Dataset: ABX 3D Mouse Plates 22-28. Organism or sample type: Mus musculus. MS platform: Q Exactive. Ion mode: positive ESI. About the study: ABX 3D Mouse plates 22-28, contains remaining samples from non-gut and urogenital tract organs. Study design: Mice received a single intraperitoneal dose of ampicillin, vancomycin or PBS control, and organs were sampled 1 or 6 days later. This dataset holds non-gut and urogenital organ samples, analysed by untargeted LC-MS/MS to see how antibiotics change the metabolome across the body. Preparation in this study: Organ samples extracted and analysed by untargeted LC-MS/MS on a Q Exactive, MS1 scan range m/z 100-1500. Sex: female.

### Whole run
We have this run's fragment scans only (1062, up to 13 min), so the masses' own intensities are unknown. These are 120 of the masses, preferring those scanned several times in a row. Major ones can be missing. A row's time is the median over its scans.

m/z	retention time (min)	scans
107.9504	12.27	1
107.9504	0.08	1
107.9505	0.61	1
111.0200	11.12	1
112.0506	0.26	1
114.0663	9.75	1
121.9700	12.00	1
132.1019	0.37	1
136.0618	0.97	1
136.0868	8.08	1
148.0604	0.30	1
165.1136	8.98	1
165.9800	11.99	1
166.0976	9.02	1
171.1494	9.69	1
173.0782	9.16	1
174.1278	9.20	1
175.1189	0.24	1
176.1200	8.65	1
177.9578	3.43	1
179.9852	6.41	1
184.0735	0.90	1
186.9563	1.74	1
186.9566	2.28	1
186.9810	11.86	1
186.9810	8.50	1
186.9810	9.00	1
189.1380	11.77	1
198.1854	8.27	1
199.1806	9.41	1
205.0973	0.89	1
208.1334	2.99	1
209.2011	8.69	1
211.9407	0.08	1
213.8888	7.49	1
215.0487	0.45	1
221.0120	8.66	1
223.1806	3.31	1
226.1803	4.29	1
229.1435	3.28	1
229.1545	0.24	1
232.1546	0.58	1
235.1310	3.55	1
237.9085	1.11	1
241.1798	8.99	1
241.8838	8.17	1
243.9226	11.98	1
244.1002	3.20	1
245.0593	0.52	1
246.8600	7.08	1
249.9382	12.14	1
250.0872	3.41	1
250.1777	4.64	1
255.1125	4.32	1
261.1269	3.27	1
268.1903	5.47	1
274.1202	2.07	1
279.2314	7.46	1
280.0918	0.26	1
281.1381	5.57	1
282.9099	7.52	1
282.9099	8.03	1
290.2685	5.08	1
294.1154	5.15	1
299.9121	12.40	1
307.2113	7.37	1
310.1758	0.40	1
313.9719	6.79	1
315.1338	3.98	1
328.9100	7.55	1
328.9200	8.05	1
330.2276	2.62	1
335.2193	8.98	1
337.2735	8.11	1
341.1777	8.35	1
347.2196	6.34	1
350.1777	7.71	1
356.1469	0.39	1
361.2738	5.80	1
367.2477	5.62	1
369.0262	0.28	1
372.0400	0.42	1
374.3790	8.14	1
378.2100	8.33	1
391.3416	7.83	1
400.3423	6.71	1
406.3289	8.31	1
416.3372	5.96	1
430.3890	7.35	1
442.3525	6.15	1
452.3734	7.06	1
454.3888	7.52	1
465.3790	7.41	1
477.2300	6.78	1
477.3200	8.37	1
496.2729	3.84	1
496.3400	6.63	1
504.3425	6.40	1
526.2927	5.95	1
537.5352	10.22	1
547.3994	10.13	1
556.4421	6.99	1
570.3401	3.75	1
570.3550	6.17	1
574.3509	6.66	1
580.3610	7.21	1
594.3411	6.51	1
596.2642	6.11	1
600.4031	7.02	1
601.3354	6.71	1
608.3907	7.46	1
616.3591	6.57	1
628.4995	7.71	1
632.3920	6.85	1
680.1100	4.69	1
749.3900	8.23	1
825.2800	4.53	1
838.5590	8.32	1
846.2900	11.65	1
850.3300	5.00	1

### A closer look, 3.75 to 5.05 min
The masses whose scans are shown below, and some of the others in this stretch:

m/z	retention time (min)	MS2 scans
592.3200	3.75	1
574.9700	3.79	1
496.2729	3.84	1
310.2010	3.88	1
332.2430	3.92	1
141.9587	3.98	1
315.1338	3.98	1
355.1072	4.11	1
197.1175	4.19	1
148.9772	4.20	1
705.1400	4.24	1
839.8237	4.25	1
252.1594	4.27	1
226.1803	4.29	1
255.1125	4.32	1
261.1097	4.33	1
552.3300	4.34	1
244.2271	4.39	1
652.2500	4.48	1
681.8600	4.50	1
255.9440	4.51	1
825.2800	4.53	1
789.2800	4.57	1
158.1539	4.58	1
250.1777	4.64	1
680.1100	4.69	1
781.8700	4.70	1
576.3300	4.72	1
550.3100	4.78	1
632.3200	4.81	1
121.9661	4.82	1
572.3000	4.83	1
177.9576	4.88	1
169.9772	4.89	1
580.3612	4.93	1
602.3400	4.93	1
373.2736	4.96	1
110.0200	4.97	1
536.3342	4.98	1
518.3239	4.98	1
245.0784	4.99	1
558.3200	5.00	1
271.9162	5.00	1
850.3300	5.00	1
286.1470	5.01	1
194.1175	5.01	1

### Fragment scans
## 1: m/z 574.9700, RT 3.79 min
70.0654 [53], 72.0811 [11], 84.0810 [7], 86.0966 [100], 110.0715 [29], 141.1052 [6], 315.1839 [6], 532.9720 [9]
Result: By mass alone: 110.0715 C5H8N3+, 86.0966 C5H12N+, 84.0810 C5H10N+, 72.0811 C4H10N+, 70.0654 C4H8N+. Often a marker: 110.0715 (histidine immonium), 86.0966 (leucine or isoleucine immonium), 70.0654 (proline immonium); isomers are possible.

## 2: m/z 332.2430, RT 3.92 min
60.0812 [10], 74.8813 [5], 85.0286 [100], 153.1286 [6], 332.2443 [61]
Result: Composition C17H34NO5+; not identified further. Estimated probability 0.92. Class: Fatty Acyls.
Assigned peaks: 60.0812 = C3H10N+ | 85.0286 = C4H5O2+ | 332.2443 = precursor

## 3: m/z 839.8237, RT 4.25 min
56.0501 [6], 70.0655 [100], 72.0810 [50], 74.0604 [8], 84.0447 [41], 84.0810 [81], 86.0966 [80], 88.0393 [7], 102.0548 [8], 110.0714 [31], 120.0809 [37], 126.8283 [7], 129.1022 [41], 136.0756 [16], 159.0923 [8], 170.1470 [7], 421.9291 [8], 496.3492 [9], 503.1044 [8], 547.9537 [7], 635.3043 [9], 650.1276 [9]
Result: By mass alone: 159.0923 C10H11N2+, 136.0756 C8H10NO+, 129.1022 C6H13N2O+, 120.0809 C8H10N+, 110.0714 C5H8N3+, 102.0548 C4H8NO2+, 88.0393 C3H6NO2+, 86.0966 C5H12N+, 84.0810 C5H10N+, 84.0447 C4H6NO+, 74.0604 C3H8NO+, 72.0810 C4H10N+, 70.0655 C4H8N+, 56.0501 C3H6N+. Often a marker: 136.0756 (tyrosine immonium), 120.0809 (phenylalanine immonium), 110.0714 (histidine immonium); isomers are possible.

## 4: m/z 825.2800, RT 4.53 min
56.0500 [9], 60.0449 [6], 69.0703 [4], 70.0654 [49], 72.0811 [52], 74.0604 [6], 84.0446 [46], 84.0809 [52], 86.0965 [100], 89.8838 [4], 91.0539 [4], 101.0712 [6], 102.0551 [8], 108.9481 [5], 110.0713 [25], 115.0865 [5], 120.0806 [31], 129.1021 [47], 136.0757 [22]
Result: By mass alone: 136.0757 C8H10NO+, 129.1021 C6H13N2O+, 120.0806 C8H10N+, 110.0713 C5H8N3+, 102.0551 C4H8NO2+, 101.0712 C4H9N2O+, 86.0965 C5H12N+, 84.0809 C5H10N+, 84.0446 C4H6NO+, 74.0604 C3H8NO+, 72.0811 C4H10N+, 70.0654 C4H8N+, 60.0449 C2H6NO+, 56.0500 C3H6N+. Often a marker: 136.0757 (tyrosine immonium), 120.0806 (phenylalanine immonium), 110.0713 (histidine immonium); isomers are possible.

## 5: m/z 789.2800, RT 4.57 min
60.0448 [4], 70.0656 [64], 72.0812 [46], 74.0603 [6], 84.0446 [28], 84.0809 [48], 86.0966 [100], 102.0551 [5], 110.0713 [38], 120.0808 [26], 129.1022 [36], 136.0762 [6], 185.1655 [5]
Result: By mass alone: 136.0762 C8H10NO+, 129.1022 C6H13N2O+, 120.0808 C8H10N+, 110.0713 C5H8N3+, 102.0551 C4H8NO2+, 86.0966 C5H12N+, 84.0809 C5H10N+, 84.0446 C4H6NO+, 74.0603 C3H8NO+, 72.0812 C4H10N+, 70.0656 C4H8N+. Often a marker: 120.0808 (phenylalanine immonium), 110.0713 (histidine immonium), 86.0966 (leucine or isoleucine immonium); isomers are possible.

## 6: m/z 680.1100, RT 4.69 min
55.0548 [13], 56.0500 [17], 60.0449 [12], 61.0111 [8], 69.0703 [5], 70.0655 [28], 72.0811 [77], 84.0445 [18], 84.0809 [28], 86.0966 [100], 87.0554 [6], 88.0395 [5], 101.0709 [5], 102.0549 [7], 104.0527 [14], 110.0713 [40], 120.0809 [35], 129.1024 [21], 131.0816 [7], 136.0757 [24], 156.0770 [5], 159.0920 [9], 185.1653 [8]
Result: By mass alone: 159.0920 C10H11N2+, 156.0770 C6H10N3O2+, 136.0757 C8H10NO+, 131.0816 C5H11N2O2+, 129.1024 C6H13N2O+, 120.0809 C8H10N+, 110.0713 C5H8N3+, 102.0549 C4H8NO2+, 101.0709 C4H9N2O+, 87.0554 C3H7N2O+, 86.0966 C5H12N+, 84.0809 C5H10N+, 84.0445 C4H6NO+, 72.0811 C4H10N+, 70.0655 C4H8N+, 69.0703 C5H9+, 60.0449 C2H6NO+, 56.0500 C3H6N+, 55.0548 C4H7+. Often a marker: 136.0757 (tyrosine immonium), 120.0809 (phenylalanine immonium), 110.0713 (histidine immonium); isomers are possible.

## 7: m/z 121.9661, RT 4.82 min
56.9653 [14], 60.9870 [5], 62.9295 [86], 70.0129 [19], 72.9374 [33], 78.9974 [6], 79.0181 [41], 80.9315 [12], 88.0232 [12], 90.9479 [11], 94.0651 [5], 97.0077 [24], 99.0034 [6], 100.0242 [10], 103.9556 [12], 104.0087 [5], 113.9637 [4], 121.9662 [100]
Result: Losses from the precursor: H2O to 103.9556.

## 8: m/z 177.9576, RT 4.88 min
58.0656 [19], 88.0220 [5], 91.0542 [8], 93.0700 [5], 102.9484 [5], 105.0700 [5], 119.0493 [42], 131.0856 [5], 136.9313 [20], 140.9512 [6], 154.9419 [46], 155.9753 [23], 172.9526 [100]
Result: Reads as inorganic or metal-containing ion. Estimated probability 0.80.

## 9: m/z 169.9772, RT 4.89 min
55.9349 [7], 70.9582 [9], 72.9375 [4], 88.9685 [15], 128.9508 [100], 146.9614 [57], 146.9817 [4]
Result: Reads as inorganic or metal-containing ion. Estimated probability 0.80.

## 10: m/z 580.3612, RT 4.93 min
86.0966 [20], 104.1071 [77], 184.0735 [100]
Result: Ion C28H55NO9P+, likely [M+H]+ of C28H54NO9P; structure open. Estimated probability 0.89. Class: Glycerophospholipids.
Assigned peaks: 86.0966 = C5H12N+ | 104.1071 = C5H14NO+ | 184.0735 = C5H15NO4P+

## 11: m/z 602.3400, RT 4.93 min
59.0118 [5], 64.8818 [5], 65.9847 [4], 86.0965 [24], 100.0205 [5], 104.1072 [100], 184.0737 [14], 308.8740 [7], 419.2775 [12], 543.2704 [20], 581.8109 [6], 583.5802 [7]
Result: Best ion formula, uncertain: C28H54NNaO9P+. Estimated probability 0.53.
Assigned peaks: 86.0965 = C5H12N+ | 104.1072 = C5H14NO+ | 419.2775 = C23H40NaO5+ | 543.2704 = C25H45NaO9P+ (C3H9N lost)

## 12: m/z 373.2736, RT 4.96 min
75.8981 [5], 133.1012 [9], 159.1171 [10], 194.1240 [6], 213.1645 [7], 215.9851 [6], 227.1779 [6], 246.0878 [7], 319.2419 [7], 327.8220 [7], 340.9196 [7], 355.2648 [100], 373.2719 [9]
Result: Ion C24H37O3+, likely [M+H]+ of C24H36O3; structure open. Estimated probability 0.84. Class: Steroids and steroid derivatives.
Assigned peaks: 133.1012 = C10H13+ | 159.1171 = C12H15+ | 213.1645 = C16H21+ | 319.2419 = C24H31+ (3 H2O lost) | 355.2648 = C24H35O2+ (H2O lost) | 373.2719 = precursor

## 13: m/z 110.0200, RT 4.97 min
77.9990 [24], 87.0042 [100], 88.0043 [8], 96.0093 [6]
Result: Reads as inorganic or metal-containing ion. This scan alone may not settle the call. Estimated probability 0.89.

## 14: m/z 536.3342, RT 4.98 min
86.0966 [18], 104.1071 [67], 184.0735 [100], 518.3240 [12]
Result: A weak lead: LPC 18:2;O, C26H50NO8P, [M+H]+. Estimated probability 0.95.
Assigned peaks: 86.0966 = C5H12N+ | 104.1071 = C5H14NO+ | 184.0735 = C5H15NO4P+ | 518.3240 = C26H49NO7P+ (H2O lost)

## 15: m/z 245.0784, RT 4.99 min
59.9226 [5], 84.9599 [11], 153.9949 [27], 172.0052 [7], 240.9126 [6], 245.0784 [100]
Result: Best ion formula, uncertain: C12H14NaO4+. This scan alone may not settle the call.

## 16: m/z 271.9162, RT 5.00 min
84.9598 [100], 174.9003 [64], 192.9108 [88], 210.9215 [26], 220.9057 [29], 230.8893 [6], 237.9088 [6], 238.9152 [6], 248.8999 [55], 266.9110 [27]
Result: Reads as inorganic or metal-containing ion. Estimated probability 0.80.

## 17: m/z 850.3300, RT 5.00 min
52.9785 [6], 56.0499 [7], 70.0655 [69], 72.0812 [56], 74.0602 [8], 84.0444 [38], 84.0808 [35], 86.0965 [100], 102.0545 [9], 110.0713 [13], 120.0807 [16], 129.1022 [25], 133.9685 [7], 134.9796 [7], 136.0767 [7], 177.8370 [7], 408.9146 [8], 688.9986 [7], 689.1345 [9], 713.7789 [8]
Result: By mass alone: 129.1022 C6H13N2O+, 120.0807 C8H10N+, 110.0713 C5H8N3+, 102.0545 C4H8NO2+, 86.0965 C5H12N+, 84.0808 C5H10N+, 84.0444 C4H6NO+, 74.0602 C3H8NO+, 72.0812 C4H10N+, 70.0655 C4H8N+, 56.0499 C3H6N+. Often a marker: 120.0807 (phenylalanine immonium), 86.0965 (leucine or isoleucine immonium), 84.0808 (lysine or pipecolate immonium); isomers are possible.

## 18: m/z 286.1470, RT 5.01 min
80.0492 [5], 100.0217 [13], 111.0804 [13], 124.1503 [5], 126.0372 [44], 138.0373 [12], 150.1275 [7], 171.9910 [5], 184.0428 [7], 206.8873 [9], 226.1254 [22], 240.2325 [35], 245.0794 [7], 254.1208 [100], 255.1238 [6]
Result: Best ion formula, uncertain: C14H24NO3S+. This ion alone may not settle the call. Estimated probability 0.53.
Assigned peaks: 80.0492 = C5H6N+ | 100.0217 = C4H6NS+ | 111.0804 = C7H11O+ | 126.0372 = C6H8NS+ | 138.0373 = C7H8NS+ | 150.1275 = C10H16N+ | 184.0428 = C8H10NO2S+ | 226.1254 = C12H20NOS+ (C2H4O2 lost) | 254.1208 = C13H20NO2S+ (CH4O lost)

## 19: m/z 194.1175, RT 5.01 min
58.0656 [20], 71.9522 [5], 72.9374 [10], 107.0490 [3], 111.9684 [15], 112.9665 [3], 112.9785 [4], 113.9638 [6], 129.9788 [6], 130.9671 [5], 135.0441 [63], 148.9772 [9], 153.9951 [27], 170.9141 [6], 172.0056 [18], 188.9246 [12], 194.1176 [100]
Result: Ion C11H16NO2+, likely [M+H]+ of C11H15NO2; structure open.

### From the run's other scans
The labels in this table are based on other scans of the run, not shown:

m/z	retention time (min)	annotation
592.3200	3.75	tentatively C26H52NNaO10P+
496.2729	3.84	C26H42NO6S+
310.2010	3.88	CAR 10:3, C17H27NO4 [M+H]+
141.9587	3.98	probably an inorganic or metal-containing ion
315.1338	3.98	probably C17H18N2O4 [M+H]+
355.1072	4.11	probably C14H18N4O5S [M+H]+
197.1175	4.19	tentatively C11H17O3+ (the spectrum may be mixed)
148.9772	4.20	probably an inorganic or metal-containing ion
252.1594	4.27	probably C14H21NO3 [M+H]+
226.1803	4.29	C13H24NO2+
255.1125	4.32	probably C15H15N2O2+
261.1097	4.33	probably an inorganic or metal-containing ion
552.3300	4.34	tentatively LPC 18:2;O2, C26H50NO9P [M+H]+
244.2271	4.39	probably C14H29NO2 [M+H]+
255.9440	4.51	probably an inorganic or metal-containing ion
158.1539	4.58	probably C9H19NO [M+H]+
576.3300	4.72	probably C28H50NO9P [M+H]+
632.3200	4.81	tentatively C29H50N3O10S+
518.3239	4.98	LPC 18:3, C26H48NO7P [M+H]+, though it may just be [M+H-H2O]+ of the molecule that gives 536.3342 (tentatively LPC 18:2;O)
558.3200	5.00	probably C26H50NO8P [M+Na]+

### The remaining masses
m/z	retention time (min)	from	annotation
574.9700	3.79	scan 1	unknown
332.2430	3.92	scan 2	C17H34NO5+
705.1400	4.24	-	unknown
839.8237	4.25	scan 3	unknown
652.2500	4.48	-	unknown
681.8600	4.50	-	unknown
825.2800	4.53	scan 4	unknown
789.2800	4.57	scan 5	unknown
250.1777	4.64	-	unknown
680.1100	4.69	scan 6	unknown
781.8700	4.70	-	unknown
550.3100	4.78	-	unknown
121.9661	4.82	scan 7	unknown
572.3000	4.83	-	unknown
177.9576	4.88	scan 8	probably an inorganic or metal-containing ion
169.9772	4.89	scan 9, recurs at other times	probably an inorganic or metal-containing ion (perhaps background, or a peak's tail)
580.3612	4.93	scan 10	probably C28H54NO9P [M+H]+
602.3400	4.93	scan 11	tentatively C28H54NNaO9P+
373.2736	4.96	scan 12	probably C24H36O3 [M+H]+
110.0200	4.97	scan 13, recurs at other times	probably an inorganic or metal-containing ion (perhaps background, or a peak's tail)
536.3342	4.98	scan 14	tentatively LPC 18:2;O, C26H50NO8P [M+H]+
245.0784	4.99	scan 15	tentatively C12H14NaO4+
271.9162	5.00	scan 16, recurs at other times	probably an inorganic or metal-containing ion (perhaps background, or a peak's tail)
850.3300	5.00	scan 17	unknown
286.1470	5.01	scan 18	tentatively C14H24NO3S+
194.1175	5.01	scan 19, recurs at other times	probably C11H15NO2 [M+H]+ (perhaps background, or a peak's tail)